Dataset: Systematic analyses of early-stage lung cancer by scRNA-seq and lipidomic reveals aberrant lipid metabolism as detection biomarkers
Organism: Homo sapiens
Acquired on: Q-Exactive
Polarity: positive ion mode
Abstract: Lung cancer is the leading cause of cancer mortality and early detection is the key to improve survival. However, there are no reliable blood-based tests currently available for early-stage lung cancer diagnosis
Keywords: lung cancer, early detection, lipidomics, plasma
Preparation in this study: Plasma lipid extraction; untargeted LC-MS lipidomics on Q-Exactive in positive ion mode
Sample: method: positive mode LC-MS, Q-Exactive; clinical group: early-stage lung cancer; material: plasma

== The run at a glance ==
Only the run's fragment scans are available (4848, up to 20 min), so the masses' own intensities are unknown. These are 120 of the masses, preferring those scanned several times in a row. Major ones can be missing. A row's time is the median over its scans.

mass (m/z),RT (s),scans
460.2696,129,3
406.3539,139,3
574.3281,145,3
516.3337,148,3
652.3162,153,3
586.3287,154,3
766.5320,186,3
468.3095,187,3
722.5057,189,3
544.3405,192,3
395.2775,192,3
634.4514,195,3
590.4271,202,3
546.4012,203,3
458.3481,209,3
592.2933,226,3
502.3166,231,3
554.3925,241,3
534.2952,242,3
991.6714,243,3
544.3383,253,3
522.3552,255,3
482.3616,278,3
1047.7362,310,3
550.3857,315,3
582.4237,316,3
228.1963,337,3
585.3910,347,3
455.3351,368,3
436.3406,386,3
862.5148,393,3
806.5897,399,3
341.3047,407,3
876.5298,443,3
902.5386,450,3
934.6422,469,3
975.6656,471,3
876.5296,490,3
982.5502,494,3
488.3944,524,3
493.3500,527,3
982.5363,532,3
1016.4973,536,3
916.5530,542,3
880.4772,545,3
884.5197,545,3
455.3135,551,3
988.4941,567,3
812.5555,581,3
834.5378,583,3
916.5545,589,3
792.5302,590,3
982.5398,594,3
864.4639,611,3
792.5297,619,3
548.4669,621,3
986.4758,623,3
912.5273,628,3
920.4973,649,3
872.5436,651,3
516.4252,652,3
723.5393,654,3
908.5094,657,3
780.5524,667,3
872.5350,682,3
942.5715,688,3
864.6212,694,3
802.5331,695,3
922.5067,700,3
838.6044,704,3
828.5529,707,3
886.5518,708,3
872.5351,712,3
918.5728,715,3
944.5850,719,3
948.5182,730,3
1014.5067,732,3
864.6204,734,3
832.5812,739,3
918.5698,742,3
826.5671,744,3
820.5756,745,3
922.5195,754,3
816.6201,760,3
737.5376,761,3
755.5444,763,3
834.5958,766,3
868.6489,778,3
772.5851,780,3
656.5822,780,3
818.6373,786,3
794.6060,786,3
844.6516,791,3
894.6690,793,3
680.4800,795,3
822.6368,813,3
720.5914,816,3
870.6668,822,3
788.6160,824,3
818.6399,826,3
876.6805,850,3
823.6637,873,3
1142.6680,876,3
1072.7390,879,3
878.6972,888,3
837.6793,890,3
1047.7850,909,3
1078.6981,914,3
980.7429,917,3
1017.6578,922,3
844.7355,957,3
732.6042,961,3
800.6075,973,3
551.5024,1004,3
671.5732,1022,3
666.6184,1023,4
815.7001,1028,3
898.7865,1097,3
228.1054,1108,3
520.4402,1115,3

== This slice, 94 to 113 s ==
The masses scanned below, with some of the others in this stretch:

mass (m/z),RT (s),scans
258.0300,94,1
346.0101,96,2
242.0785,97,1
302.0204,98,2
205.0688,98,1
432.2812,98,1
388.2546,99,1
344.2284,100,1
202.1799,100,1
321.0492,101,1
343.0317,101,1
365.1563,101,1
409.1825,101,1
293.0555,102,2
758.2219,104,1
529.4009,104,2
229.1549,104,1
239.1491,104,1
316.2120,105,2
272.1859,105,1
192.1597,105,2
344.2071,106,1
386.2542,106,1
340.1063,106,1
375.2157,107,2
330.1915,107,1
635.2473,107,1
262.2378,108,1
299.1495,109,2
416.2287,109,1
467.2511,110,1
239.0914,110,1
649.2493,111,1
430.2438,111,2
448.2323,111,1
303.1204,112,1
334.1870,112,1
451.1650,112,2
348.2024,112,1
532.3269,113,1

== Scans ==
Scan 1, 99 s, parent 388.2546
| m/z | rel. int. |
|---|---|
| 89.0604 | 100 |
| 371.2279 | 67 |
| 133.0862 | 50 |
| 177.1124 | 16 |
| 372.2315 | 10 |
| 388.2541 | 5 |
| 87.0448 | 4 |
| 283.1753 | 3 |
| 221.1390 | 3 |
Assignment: Best structure, with high confidence: Octaethylene glycol, OCCOCCOCCOCCOCCOCCOCCOCCO (C16H34O9, [M+NH4]+). Class: Organooxygen compounds.
Annotated peaks:
87.0448: C4H7O2+
89.0604: C4H9O2+
133.0862: C6H13O3+
177.1124: C8H17O4+
371.2279: C16H35O9+ loss of NH3
388.2541: C16H38NO9+ precursor
Possible structures for C16H34O9 [M+NH4]+ (probability):
Octaethylene glycol, OCCOCCOCCOCCOCCOCCOCCOCCO, p=0.91
none of these, p=0.09

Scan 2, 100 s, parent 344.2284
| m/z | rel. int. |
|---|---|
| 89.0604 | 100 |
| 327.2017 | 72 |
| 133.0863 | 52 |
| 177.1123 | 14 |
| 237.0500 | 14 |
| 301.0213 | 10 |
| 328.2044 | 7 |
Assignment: Best structure, with high confidence: heptaethylene glycol, OCCOCCOCCOCCOCCOCCOCCO (C14H30O8, [M+NH4]+). Class: Organooxygen compounds.
Annotated peaks:
89.0604: C4H9O2+
133.0863: C6H13O3+
177.1123: C8H17O4+
327.2017: C14H31O8+ loss of NH3
Possible structures for C14H30O8 [M+NH4]+ (probability):
heptaethylene glycol, OCCOCCOCCOCCOCCOCCOCCO, p=0.95
none of these, p=0.05

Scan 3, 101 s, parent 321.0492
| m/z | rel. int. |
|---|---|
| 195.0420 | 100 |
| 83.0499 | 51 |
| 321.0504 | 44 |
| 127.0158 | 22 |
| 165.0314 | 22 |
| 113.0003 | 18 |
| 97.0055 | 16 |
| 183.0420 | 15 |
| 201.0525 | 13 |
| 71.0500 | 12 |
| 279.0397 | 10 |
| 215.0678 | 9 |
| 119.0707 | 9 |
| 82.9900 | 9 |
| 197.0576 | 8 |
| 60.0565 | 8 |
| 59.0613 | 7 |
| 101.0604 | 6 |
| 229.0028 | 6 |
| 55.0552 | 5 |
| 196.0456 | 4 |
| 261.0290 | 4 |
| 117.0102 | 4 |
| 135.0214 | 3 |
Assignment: Small ions: 119.0707 C5H11O3+, 59.0613 C2H7N2+, 55.0552 C4H7+. No formula scored well. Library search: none.

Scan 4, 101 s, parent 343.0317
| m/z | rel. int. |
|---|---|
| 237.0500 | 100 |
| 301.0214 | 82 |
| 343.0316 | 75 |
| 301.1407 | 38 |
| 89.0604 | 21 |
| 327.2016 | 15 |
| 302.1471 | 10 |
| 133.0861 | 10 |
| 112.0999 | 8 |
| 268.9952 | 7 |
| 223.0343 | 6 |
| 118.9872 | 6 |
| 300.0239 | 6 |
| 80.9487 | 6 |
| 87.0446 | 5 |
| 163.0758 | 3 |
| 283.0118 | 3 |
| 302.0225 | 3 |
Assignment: Neutral losses: C2H2O to 301.0214. Small ions: 89.0604 C4H9O2+, 87.0446 C4H7O2+. Often a marker: 89.0604 (polyethylene glycol unit); isomers are possible. No formula scored well. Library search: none.

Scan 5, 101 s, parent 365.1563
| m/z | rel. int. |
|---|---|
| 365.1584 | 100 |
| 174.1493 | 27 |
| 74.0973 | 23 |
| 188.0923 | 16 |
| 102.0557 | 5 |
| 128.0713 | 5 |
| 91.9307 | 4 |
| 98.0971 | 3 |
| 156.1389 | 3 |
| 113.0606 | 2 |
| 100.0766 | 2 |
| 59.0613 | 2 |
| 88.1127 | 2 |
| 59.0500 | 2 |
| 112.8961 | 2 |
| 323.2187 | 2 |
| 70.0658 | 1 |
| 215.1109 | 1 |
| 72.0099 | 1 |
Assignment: Elutes with scan 2, and together they fit one molecule, C14H30O8, as [M+NH4]+ there and [M+K]+ here. Without that clue: Small ions: 102.0557 C4H8NO2+, 98.0971 C6H12N+, 88.1127 C5H14N+, 74.0973 C4H12N+, 70.0658 C4H8N+, 59.0613 C2H7N2+, 59.0500 C3H7O+. Ranked ion formulas (unconfirmed): C14H25N2O9+, score 0.25; C15H21N6O5+, score 0.23; C15H29N2O4S2+, score 0.08. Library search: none.

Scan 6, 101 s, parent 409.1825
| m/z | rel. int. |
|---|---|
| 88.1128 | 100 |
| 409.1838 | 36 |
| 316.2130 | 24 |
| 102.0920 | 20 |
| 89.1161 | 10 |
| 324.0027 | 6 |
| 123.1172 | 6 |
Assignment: Appears at about the same time as scan 1, and together they fit one molecule, C16H34O9, as [M+NH4]+ there and [M+K]+ here. From this scan alone: Small ions: 123.1172 C9H15+, 88.1128 C5H14N+. No formula scored well. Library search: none.

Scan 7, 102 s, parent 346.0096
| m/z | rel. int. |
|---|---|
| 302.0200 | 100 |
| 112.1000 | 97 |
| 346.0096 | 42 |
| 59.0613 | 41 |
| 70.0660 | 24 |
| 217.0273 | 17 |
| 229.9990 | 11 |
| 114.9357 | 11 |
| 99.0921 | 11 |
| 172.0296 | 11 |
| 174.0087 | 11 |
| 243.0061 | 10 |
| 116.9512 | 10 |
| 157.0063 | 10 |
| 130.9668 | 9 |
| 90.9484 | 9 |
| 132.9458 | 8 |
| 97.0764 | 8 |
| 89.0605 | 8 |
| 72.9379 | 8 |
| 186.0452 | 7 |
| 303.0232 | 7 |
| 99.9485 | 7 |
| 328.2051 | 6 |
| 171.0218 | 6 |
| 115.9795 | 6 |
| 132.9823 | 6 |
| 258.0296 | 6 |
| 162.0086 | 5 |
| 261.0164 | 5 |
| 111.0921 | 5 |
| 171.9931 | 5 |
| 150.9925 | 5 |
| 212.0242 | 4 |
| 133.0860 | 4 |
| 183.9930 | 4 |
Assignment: Likely iron adduct ion: FeC10H14N2O8+.

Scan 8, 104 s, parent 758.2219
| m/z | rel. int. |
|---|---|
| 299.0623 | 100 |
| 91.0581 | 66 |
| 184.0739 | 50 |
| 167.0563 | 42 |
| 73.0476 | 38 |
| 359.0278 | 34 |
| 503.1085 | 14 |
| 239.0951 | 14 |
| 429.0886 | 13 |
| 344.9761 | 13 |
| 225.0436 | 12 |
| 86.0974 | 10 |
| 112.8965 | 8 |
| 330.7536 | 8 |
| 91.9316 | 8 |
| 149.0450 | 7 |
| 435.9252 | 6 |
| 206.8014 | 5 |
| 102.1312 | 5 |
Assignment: Likely siloxane background ion.

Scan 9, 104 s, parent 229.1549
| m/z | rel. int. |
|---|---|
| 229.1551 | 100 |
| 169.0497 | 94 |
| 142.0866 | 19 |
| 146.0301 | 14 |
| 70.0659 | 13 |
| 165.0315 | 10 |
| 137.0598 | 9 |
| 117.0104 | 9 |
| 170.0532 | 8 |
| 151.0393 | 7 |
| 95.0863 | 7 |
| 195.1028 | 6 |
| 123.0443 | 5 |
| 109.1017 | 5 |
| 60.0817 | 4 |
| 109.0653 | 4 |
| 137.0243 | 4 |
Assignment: The ion is C11H21N2O3+. A better scan would help confirm this.

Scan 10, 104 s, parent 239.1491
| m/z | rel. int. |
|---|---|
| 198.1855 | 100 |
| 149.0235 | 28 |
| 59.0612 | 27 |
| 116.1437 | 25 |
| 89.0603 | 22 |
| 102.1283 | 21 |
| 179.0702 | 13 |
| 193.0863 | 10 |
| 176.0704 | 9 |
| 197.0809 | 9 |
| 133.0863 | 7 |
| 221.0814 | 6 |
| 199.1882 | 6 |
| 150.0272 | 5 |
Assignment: Ion formula probably C10H23O6+. Some main peaks are unassigned, so the spectrum may be mixed.

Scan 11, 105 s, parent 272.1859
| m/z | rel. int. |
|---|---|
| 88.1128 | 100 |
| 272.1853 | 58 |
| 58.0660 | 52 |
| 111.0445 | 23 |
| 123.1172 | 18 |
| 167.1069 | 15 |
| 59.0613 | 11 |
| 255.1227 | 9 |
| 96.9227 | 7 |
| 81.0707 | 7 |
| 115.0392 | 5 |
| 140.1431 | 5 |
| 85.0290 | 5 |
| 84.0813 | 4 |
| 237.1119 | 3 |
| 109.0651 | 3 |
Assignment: C14H26NO4+; most likely C14H25NO4 as [M+H]+. No structure assigned.
Annotated peaks:
58.0660: C3H8N+
81.0707: C6H9+
84.0813: C5H10N+
85.0290: C4H5O2+
88.1128: C5H14N+
111.0445: C6H7O2+
115.0392: C5H7O3+
123.1172: C9H15+
140.1431: C9H18N+
167.1069: C10H15O2+
272.1853: C14H26NO4+ precursor
Possible structures for C14H25NO4 [M+H]+ (probability):
CC1(C)CC(OC(=O)CCCC(=O)O)CC(C)(C)N1, p=0.28
COC(=O)CCC(=O)OC1CC(C)(C)NC(C)(C)C1, p=0.20
none of these, p=0.52

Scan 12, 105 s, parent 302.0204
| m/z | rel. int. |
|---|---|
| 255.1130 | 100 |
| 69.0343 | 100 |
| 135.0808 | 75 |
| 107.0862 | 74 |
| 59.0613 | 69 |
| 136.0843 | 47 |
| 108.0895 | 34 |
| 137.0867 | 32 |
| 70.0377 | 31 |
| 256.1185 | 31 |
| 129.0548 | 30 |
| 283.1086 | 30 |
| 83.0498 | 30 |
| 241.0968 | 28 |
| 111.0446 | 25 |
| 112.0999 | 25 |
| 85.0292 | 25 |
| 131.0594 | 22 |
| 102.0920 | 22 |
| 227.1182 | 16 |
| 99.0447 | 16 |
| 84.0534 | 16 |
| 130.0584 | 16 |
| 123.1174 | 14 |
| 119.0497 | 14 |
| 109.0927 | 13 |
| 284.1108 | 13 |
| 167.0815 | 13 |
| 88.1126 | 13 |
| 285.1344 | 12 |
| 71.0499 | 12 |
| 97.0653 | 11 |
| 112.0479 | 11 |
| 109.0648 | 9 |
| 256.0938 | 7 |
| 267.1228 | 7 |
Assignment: Small ions: 88.1126 C5H14N+, 85.0292 C4H5O2+, 59.0613 C2H7N2+. No formula scored well. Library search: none.

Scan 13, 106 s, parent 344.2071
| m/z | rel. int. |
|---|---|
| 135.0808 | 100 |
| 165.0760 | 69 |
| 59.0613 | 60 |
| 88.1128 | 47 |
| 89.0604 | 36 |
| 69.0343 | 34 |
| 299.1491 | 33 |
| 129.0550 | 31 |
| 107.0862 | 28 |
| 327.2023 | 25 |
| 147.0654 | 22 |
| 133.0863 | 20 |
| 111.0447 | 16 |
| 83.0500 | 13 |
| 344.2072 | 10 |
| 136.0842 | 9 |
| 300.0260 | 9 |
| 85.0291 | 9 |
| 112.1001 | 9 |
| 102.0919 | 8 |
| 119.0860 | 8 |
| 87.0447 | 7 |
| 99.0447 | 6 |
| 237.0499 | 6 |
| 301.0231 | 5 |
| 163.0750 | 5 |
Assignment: Neutral losses: C2H7N to 299.1491. Small ions: 119.0860 C9H11+, 107.0862 C8H11+, 89.0604 C4H9O2+, 88.1128 C5H14N+, 87.0447 C4H7O2+, 85.0291 C4H5O2+, 59.0613 C2H7N2+. Often a marker: 89.0604 (polyethylene glycol unit); isomers are possible. No formula scored well. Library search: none.

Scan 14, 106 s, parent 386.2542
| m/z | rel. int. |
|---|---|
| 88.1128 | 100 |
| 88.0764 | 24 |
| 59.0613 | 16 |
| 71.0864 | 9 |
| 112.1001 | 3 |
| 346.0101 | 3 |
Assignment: Small ions: 88.1128 C5H14N+, 88.0764 C4H10NO+, 71.0864 C5H11+, 59.0613 C2H7N2+. Ranked ion formulas (unconfirmed): C21H32N5O2+, score 0.23. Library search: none.

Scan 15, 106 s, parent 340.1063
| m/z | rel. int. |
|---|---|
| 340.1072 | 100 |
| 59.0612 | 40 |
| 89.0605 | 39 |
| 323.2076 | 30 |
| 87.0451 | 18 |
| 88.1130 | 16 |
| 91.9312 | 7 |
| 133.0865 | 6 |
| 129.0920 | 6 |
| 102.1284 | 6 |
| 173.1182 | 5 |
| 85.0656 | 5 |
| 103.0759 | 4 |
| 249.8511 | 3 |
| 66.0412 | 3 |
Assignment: Small ions: 102.1284 C6H16N+, 89.0605 C4H9O2+, 88.1130 C5H14N+, 87.0451 C4H7O2+, 59.0612 C2H7N2+. Often a marker: 89.0605 (polyethylene glycol unit); isomers are possible. No formula scored well. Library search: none.

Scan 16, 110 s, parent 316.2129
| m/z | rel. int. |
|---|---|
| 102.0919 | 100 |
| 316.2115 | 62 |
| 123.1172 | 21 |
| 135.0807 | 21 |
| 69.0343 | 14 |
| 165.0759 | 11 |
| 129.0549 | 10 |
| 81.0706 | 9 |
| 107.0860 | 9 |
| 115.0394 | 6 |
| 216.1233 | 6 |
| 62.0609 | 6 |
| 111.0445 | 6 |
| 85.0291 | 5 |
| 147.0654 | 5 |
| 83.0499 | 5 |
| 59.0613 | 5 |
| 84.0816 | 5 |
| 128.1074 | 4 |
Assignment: Ion formula probably C16H30NO5+. A better scan would help confirm this.
Annotated peaks:
62.0609: C2H8NO+
69.0343: C4H5O+
81.0706: C6H9+
83.0499: C5H7O+
84.0816: C5H10N+
85.0291: C4H5O2+
102.0919: C5H12NO+
107.0860: C8H11+
111.0445: C6H7O2+
115.0394: C5H7O3+
123.1172: C9H15+
128.1074: C7H14NO+
129.0549: C6H9O3+
135.0807: C9H11O+
147.0654: C6H11O4+
165.0759: C6H13O5+
216.1233: C10H18NO4+
316.2115: C16H30NO5+ precursor

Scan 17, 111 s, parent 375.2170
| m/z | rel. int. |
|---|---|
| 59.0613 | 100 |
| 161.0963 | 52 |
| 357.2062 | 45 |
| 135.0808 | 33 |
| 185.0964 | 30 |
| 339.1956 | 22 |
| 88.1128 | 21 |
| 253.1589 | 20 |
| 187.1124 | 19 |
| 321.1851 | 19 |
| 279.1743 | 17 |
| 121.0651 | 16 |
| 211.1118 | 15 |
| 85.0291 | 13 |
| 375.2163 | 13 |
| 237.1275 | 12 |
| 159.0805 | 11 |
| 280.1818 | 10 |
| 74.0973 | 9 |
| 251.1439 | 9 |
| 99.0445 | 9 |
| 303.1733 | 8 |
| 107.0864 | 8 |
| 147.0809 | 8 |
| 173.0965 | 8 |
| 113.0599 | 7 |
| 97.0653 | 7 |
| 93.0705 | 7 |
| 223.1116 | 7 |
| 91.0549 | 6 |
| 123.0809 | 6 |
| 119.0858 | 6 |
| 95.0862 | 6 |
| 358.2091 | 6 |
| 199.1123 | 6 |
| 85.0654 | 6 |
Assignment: The ion is C22H31O5+. Class: Steroids and steroid derivatives.
Annotated peaks:
85.0291: C4H5O2+
85.0654: C5H9O+
91.0549: C7H7+
93.0705: C7H9+
95.0862: C7H11+
97.0653: C6H9O+
99.0445: C5H7O2+
107.0864: C8H11+
113.0599: C6H9O2+
119.0858: C9H11+
121.0651: C8H9O+
123.0809: C8H11O+
135.0808: C9H11O+
147.0809: C10H11O+
159.0805: C11H11O+
161.0963: C11H13O+
173.0965: C12H13O+
185.0964: C13H13O+
187.1124: C13H15O+
199.1123: C14H15O+
211.1118: C15H15O+
253.1589: C18H21O+
279.1743: C20H23O+
321.1851: C22H25O2+ loss of 3 H2O
339.1956: C22H27O3+ loss of 2 H2O
357.2062: C22H29O4+ loss of H2O
375.2163: C22H31O5+ precursor

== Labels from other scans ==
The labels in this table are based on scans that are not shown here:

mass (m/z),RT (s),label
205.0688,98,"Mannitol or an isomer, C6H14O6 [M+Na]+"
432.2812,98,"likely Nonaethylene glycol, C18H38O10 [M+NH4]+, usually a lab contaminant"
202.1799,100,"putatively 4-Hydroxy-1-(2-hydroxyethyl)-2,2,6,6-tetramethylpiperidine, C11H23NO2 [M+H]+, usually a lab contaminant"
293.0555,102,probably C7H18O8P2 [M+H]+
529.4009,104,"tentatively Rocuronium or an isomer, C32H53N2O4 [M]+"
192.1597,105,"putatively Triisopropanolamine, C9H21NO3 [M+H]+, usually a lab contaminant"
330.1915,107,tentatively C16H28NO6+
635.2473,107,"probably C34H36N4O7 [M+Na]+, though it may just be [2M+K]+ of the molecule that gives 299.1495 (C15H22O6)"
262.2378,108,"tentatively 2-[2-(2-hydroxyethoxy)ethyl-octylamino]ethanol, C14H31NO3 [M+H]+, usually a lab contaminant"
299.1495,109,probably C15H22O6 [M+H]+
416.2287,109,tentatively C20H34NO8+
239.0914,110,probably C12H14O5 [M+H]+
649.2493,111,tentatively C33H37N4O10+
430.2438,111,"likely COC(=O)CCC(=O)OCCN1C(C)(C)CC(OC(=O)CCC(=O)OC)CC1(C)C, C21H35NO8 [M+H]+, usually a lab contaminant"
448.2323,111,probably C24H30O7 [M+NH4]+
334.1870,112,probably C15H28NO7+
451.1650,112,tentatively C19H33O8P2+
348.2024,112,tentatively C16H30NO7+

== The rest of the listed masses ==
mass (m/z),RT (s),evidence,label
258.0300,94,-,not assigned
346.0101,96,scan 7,probably an iron adduct ion
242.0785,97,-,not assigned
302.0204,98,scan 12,not assigned
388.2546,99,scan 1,"Octaethylene glycol, C16H34O9 [M+NH4]+, usually a lab contaminant"
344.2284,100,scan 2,"heptaethylene glycol, C14H30O8 [M+NH4]+, usually a lab contaminant"
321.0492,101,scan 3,not assigned
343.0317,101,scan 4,not assigned
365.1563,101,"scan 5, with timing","probably [M+K]+ of the molecule that gives 344.2284 (heptaethylene glycol), usually a lab contaminant"
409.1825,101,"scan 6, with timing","probably [M+K]+ of the molecule that gives 388.2546 (Octaethylene glycol), usually a lab contaminant"
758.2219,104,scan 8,probably a siloxane background ion
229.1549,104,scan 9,probably C11H21N2O3+
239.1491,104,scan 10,tentatively C10H23O6+ (the spectrum may be mixed)
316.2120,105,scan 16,tentatively C16H30NO5+
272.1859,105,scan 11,probably C14H25NO4 [M+H]+
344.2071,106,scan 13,not assigned
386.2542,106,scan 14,not assigned
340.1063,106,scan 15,not assigned
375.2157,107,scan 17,C22H31O5+
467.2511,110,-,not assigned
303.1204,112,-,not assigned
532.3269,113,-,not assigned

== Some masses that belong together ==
- At 99 s, 2 masses probably come from one molecule, Octaethylene glycol (C16H34O9), usually a lab contaminant: 388.2546 [M+NH4]+ and 409.1825 [M+K]+.
- At 100 s, 2 masses probably come from one molecule, heptaethylene glycol (C14H30O8), usually a lab contaminant: 344.2284 [M+NH4]+ and 365.1563 [M+K]+.